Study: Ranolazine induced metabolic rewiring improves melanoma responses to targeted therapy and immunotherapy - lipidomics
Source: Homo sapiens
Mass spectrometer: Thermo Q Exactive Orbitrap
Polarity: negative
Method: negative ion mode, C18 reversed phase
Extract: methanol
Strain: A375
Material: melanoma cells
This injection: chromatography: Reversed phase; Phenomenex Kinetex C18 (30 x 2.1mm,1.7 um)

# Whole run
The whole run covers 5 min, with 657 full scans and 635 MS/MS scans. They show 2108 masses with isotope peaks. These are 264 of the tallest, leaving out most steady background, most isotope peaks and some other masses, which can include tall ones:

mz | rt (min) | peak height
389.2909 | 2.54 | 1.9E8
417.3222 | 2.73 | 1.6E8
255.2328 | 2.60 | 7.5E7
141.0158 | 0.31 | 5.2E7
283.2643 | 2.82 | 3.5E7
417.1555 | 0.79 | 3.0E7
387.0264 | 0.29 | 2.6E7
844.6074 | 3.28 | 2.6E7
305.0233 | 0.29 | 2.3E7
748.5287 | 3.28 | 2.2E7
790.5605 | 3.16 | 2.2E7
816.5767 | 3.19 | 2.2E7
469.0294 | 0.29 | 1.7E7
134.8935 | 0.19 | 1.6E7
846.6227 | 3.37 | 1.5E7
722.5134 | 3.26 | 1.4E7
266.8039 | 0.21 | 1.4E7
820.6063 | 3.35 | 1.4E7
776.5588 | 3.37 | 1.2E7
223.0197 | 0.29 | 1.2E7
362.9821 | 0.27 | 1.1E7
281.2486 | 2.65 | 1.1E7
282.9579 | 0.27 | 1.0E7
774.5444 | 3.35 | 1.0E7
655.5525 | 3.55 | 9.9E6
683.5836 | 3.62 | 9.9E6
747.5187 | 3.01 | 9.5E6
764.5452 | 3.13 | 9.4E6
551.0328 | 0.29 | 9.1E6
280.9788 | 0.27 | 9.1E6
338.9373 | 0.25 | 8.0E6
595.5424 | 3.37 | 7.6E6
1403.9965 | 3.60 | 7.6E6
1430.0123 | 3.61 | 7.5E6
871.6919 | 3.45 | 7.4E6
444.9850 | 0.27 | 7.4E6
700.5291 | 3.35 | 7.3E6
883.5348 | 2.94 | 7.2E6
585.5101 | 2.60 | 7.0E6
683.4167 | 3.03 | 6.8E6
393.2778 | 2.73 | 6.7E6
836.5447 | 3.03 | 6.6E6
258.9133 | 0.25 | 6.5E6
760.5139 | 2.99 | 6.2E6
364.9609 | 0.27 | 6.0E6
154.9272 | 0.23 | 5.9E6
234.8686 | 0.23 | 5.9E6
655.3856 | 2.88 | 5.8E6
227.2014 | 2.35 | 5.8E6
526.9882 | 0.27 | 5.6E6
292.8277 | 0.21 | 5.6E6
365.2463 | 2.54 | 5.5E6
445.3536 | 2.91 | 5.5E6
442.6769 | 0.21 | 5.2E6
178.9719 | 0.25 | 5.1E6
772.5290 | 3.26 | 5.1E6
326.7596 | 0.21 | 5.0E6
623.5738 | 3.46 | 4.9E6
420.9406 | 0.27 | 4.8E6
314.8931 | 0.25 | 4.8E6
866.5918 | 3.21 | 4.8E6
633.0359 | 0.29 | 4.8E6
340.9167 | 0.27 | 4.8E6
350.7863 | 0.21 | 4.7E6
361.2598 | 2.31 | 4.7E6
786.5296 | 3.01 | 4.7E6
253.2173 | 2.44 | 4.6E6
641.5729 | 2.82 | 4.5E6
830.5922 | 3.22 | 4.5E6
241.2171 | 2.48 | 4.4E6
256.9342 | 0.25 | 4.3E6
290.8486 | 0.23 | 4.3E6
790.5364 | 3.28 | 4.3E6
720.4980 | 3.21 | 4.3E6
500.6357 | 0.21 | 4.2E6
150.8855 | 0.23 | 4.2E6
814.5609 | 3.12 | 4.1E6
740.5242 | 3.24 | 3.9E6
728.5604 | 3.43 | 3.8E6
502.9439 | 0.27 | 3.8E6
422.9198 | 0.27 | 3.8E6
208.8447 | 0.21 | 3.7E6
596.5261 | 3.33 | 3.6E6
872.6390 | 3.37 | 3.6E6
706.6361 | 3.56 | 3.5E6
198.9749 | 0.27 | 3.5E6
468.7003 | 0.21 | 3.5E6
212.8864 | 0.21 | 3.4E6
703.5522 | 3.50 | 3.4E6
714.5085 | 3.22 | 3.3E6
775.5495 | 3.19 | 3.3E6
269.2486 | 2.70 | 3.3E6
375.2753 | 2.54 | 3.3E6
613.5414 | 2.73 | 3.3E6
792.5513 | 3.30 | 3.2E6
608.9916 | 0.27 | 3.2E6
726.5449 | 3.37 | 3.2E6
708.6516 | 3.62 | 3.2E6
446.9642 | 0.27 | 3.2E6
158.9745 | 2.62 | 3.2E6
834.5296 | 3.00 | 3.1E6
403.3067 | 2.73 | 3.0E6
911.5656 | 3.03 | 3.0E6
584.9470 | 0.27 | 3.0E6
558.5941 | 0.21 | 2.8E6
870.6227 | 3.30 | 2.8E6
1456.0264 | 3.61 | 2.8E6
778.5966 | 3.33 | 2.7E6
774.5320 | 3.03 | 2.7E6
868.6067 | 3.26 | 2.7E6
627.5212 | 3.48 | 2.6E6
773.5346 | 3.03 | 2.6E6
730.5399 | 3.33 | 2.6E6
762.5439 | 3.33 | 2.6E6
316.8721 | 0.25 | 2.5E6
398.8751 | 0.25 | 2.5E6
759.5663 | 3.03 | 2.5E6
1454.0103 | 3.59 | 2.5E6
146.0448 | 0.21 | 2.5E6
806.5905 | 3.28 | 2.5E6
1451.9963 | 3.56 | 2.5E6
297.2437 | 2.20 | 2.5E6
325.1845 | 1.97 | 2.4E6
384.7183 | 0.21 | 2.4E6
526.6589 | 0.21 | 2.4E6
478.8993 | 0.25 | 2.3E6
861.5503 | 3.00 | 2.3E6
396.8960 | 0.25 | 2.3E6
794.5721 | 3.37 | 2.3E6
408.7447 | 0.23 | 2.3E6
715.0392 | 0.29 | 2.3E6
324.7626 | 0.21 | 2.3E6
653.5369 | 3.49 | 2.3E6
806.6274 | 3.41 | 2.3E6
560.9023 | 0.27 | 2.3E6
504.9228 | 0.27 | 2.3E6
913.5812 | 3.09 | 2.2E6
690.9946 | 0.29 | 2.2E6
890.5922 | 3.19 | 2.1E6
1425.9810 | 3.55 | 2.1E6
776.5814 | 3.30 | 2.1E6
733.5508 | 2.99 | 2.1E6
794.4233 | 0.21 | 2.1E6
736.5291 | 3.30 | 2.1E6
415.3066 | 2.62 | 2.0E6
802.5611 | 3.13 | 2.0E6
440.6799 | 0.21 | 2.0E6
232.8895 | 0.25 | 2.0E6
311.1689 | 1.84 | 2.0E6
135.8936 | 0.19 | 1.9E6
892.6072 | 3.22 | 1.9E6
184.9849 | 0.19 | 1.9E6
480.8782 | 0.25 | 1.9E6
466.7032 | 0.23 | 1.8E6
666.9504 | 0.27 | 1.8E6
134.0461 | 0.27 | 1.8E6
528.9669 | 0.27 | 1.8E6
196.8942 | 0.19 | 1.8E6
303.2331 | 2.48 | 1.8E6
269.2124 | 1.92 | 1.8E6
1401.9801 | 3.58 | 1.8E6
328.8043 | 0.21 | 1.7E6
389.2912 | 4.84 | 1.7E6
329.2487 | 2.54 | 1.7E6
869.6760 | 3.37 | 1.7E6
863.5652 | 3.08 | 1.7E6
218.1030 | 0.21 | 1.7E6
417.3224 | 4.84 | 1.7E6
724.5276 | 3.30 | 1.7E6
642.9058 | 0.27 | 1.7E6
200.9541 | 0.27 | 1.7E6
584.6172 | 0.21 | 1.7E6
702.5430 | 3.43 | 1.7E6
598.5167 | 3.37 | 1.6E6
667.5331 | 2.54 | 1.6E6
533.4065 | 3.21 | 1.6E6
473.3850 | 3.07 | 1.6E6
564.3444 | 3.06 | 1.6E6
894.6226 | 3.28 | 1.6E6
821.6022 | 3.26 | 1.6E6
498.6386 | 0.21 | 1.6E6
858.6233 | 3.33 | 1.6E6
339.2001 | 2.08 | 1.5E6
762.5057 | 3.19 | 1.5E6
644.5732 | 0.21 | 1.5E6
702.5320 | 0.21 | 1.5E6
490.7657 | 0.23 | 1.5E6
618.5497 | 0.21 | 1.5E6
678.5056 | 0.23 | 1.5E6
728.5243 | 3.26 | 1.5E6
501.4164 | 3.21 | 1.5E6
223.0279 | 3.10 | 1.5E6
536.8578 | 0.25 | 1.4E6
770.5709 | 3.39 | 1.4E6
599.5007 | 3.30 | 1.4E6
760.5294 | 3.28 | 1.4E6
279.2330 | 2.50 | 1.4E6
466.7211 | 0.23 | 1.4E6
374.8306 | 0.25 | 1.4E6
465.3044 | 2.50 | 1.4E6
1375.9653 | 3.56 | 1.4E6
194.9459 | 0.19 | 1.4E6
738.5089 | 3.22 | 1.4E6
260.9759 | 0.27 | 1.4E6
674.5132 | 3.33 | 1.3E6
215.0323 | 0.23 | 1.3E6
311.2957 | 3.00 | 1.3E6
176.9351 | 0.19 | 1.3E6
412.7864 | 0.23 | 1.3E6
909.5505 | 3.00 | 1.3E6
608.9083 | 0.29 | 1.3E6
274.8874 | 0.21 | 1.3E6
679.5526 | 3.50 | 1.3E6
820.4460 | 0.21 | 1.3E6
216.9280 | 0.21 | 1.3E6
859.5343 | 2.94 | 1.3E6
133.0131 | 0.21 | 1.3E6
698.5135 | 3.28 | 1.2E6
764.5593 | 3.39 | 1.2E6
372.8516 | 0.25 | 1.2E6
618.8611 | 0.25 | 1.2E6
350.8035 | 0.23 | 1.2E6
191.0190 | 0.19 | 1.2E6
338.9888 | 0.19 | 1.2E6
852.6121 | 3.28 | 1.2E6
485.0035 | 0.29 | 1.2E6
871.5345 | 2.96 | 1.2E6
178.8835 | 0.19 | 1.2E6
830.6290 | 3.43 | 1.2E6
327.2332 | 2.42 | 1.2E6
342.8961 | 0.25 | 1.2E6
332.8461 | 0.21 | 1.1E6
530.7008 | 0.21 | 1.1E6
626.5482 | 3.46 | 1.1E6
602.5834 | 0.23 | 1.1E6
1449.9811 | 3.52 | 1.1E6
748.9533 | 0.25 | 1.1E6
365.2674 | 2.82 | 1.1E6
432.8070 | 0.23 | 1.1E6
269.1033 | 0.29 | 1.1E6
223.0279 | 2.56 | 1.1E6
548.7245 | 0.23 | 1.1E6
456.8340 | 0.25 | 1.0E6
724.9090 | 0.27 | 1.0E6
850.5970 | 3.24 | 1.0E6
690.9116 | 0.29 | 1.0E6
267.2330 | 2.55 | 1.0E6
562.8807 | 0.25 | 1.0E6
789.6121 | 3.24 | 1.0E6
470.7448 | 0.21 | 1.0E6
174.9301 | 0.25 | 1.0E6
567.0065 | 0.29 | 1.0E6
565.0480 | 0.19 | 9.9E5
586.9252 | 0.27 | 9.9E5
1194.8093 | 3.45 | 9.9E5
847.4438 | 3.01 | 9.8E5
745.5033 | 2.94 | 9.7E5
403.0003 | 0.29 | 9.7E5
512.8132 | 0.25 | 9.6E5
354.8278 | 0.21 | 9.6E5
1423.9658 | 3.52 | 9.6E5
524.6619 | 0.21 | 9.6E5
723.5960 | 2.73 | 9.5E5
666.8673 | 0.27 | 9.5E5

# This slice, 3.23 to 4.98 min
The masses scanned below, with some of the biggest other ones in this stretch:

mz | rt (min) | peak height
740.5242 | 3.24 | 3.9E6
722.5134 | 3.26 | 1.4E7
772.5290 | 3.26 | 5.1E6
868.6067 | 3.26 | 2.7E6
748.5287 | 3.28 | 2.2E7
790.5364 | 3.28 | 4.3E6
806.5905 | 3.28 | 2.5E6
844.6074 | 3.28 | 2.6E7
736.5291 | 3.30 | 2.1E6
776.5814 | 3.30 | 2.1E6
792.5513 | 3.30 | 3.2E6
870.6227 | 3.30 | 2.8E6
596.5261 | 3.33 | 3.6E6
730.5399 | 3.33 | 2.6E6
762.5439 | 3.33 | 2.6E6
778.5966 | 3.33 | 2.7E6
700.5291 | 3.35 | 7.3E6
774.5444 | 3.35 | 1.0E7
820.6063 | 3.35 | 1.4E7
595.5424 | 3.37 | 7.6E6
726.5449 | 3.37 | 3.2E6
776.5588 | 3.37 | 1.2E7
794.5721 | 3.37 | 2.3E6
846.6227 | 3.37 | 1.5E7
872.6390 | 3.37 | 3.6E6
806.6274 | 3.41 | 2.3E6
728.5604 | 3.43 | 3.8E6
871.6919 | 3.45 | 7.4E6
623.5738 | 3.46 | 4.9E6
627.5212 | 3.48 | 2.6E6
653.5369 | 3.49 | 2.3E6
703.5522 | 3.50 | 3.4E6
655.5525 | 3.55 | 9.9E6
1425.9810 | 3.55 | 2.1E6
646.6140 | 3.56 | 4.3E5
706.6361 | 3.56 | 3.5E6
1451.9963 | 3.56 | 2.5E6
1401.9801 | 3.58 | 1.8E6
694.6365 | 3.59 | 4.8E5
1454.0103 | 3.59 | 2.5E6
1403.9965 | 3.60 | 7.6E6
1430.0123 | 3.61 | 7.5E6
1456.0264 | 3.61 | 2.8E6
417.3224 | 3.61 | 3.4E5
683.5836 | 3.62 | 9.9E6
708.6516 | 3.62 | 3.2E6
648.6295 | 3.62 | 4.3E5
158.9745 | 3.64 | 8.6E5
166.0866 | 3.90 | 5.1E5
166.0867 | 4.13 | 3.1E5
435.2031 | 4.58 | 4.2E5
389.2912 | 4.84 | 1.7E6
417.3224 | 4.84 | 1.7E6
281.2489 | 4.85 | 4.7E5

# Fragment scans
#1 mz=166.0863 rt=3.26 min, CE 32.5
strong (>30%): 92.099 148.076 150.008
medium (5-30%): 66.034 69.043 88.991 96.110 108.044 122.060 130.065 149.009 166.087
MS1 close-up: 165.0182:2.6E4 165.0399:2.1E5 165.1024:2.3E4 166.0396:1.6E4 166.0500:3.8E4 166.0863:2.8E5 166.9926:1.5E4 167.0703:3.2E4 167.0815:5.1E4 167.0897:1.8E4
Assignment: Neutral losses: H2O to 148.076, 2 H2O to 130.065. Formula: undetermined. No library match.

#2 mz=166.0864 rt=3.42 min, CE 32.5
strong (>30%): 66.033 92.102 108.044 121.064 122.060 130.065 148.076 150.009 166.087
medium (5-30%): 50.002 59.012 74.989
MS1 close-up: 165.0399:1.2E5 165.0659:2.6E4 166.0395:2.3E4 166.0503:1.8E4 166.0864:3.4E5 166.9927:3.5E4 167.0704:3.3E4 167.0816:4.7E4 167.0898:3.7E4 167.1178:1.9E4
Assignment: Neutral losses: H2O to 148.076, 2 H2O to 130.065, CH3NO to 121.064. Formula: undetermined. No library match.

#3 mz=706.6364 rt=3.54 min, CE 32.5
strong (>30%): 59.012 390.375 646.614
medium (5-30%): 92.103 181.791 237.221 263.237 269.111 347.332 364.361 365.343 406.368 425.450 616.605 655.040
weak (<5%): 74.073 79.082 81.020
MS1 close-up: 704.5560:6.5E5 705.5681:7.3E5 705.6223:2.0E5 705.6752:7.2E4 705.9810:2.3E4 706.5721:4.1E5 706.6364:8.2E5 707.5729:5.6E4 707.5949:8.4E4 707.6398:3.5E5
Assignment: The ion is C44H84NO5-. Class: Sphingolipids.
Peaks: 263.237 C18H31O-; 347.332 C24H43O-; 365.343 C24H45O2-; 390.375 C26H48NO-; 406.368 C26H48NO2-; 616.605 C41H78NO2- (C3H6O3 lost); 646.614 C42H80NO3- (C2H4O2 lost)

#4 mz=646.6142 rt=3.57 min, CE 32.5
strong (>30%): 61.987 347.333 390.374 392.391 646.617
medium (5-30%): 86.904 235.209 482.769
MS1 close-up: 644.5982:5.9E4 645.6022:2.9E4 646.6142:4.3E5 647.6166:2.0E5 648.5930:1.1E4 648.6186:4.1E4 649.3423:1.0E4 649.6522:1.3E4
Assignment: Tentative composition C42H80NO3-.
Peaks: 347.333 C24H43O-; 390.374 C26H48NO-; 392.391 C26H50NO-; 646.617 C42H80NO3- precursor

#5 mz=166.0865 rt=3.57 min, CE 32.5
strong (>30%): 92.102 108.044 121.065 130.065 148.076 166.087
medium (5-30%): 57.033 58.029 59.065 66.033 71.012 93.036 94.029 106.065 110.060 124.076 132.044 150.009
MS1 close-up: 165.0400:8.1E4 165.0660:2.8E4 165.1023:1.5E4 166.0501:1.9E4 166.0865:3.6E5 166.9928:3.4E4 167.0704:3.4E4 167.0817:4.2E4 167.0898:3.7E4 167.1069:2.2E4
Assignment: Neutral losses: H2O to 148.076, 2 H2O to 130.065, CH3NO to 121.065, C2H4O2 to 106.065. Formula: undetermined. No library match.

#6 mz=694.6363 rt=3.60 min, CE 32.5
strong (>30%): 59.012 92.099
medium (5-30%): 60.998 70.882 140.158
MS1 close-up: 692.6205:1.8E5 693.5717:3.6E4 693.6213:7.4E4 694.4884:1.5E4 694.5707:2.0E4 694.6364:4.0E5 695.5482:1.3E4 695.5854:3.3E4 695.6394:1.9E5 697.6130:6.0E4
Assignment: Tentative composition C43H84NO5-.

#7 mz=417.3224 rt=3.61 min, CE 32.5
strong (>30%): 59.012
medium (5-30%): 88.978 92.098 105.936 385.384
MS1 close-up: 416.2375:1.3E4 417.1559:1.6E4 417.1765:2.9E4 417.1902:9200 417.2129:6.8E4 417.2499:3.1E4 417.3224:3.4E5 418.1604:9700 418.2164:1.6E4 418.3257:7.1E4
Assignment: Tentative composition C23H45O6-.

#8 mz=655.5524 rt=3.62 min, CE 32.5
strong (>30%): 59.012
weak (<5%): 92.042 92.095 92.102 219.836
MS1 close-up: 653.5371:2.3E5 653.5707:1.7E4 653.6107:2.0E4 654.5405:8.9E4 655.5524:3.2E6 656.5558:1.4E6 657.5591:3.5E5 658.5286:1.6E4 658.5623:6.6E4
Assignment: Tentative composition C39H75O7-.

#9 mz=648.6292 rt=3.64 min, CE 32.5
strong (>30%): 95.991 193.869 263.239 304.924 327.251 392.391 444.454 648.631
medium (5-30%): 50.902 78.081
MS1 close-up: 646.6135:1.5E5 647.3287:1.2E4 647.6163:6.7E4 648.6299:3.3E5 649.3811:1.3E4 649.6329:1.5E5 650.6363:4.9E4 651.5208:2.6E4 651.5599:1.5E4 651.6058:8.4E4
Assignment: The ion is C42H82NO3-. A better scan would help confirm this.

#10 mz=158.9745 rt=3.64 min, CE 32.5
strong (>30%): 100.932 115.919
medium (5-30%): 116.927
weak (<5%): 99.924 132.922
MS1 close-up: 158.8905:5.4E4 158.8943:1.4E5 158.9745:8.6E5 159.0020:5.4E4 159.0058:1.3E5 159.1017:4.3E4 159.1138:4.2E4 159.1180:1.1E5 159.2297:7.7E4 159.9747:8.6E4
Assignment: Likely inorganic or metal-containing ion. The spectrum may be mixed.

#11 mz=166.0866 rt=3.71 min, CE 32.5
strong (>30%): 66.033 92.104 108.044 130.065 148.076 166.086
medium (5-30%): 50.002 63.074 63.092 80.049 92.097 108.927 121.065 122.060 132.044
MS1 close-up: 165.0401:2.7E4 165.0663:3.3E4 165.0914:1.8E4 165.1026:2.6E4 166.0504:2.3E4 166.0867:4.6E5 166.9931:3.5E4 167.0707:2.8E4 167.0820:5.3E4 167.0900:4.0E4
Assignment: Neutral losses: H2O to 148.076, 2 H2O to 130.065, CH3NO to 121.065. Formula: undetermined. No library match.

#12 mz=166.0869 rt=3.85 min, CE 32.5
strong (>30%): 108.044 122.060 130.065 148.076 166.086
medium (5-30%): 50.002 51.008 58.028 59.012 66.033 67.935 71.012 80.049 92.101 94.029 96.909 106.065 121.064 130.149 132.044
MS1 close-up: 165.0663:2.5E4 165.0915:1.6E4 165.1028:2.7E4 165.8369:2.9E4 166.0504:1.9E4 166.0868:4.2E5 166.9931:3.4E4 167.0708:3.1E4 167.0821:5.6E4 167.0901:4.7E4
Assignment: Neutral losses: H2O to 148.076, 2 H2O to 130.065, CH3NO to 121.064. Formula: undetermined. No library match.

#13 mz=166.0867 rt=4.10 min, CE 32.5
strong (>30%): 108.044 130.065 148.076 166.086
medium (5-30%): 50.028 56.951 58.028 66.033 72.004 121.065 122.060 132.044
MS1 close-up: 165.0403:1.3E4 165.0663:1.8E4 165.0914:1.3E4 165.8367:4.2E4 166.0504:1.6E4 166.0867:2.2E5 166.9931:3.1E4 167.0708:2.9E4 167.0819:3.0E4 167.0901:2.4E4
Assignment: Neutral losses: H2O to 148.076, 2 H2O to 130.065, CH3NO to 121.065. Formula: undetermined. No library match.

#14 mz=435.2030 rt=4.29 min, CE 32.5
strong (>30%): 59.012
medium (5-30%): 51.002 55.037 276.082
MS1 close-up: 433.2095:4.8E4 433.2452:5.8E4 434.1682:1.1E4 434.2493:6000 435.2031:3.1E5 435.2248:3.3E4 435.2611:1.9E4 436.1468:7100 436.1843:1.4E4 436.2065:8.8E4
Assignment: Tentative composition C23H31O8-.

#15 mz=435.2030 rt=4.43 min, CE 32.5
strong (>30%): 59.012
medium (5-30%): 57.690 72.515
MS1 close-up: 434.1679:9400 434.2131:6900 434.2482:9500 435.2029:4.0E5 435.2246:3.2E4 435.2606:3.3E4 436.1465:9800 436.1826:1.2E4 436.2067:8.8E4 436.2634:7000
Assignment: Tentative composition C23H31O8-. A better scan would help confirm this.

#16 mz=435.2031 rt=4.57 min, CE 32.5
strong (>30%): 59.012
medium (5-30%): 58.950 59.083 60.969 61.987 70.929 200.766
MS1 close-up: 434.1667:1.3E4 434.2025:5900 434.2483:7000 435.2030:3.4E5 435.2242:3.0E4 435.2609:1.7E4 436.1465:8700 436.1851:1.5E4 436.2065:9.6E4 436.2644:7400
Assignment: Tentative composition C23H31O8-. A better scan would help confirm this.

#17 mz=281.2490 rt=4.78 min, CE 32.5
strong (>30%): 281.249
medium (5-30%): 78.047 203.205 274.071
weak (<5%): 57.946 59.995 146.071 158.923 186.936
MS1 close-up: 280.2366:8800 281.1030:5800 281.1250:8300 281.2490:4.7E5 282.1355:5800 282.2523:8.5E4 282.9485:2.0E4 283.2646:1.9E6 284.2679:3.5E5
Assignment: A weak lead: FA 18:1, C18H34O2, [M-H]-.

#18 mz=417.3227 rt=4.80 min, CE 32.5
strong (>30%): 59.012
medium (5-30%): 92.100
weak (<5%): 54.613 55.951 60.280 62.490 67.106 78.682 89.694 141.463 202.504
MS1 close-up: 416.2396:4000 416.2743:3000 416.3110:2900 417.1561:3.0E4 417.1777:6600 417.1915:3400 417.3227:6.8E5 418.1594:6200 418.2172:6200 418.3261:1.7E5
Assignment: Tentative composition C23H45O6-.

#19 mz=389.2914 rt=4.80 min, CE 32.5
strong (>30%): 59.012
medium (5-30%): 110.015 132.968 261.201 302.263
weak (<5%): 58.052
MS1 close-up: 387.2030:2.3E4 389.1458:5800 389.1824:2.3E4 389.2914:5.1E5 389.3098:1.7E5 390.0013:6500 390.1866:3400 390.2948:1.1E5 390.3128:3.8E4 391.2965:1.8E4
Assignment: Tentative composition C21H41O6-. A better scan would help confirm this.

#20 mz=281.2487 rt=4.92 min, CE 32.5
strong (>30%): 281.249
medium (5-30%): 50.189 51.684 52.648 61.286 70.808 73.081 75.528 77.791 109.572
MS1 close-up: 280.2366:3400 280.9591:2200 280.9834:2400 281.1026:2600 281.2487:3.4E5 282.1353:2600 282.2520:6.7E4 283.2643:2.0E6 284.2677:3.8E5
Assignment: The ion is C18H33O2-. A better scan would help confirm this.

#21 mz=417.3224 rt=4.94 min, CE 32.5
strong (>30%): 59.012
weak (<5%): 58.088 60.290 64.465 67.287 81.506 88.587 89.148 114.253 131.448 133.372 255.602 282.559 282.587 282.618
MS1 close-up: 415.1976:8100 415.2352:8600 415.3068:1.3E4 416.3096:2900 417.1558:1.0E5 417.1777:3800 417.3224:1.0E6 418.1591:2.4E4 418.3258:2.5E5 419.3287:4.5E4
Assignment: Tentative composition C23H45O6-. A better scan would help confirm this.

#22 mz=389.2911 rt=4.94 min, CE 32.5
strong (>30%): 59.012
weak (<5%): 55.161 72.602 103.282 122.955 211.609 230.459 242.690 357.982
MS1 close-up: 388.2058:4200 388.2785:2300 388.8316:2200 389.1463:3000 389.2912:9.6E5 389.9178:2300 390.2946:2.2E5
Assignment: Tentative composition C21H41O6-.

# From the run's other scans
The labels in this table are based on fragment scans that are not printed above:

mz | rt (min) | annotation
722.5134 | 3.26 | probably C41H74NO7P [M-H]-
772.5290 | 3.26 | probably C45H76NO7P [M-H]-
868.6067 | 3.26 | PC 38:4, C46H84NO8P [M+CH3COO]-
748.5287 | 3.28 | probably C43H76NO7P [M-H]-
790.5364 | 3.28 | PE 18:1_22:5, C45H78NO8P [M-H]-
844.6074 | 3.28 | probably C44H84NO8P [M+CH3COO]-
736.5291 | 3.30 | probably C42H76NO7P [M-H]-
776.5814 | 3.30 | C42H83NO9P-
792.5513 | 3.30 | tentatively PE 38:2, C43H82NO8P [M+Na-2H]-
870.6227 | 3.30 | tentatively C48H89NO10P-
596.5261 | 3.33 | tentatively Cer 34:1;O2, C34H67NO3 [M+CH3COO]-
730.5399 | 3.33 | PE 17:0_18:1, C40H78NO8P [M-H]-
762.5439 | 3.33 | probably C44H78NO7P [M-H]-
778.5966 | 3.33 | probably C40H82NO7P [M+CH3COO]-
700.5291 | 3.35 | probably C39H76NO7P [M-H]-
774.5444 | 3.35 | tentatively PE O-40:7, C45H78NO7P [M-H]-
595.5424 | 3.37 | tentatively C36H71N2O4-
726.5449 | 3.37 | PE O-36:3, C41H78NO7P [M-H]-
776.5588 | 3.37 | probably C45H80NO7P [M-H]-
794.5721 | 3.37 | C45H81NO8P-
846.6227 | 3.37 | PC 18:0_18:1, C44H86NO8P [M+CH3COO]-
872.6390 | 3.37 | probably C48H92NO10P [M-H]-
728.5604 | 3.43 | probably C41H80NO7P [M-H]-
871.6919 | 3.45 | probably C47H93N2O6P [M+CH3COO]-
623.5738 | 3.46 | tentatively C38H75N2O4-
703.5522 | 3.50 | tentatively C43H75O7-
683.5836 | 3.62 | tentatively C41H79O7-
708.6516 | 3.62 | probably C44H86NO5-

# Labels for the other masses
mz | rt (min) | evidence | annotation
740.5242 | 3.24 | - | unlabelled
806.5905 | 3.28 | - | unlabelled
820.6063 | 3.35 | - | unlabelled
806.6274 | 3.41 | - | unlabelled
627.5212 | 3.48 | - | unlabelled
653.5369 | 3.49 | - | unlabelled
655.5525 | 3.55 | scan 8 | tentatively C39H75O7-
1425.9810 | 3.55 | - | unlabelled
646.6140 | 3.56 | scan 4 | tentatively C42H80NO3-
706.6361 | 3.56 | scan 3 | C44H84NO5-
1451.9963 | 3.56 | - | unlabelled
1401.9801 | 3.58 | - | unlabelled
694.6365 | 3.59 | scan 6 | tentatively C43H84NO5-
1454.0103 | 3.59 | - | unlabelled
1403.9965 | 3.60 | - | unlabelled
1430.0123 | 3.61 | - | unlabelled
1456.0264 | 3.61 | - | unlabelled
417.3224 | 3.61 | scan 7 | tentatively C23H45O6-
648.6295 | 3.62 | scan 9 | probably C42H82NO3-
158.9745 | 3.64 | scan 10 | probably an inorganic or metal-containing ion
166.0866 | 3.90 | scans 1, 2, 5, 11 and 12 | unlabelled
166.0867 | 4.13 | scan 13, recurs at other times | unlabelled (perhaps background, or a peak's tail)
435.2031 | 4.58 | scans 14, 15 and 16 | tentatively C23H31O8-
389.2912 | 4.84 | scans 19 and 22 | tentatively C21H41O6-
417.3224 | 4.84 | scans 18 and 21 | tentatively C23H45O6-
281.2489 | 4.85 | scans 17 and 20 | tentatively FA 18:1, C18H34O2 [M-H]-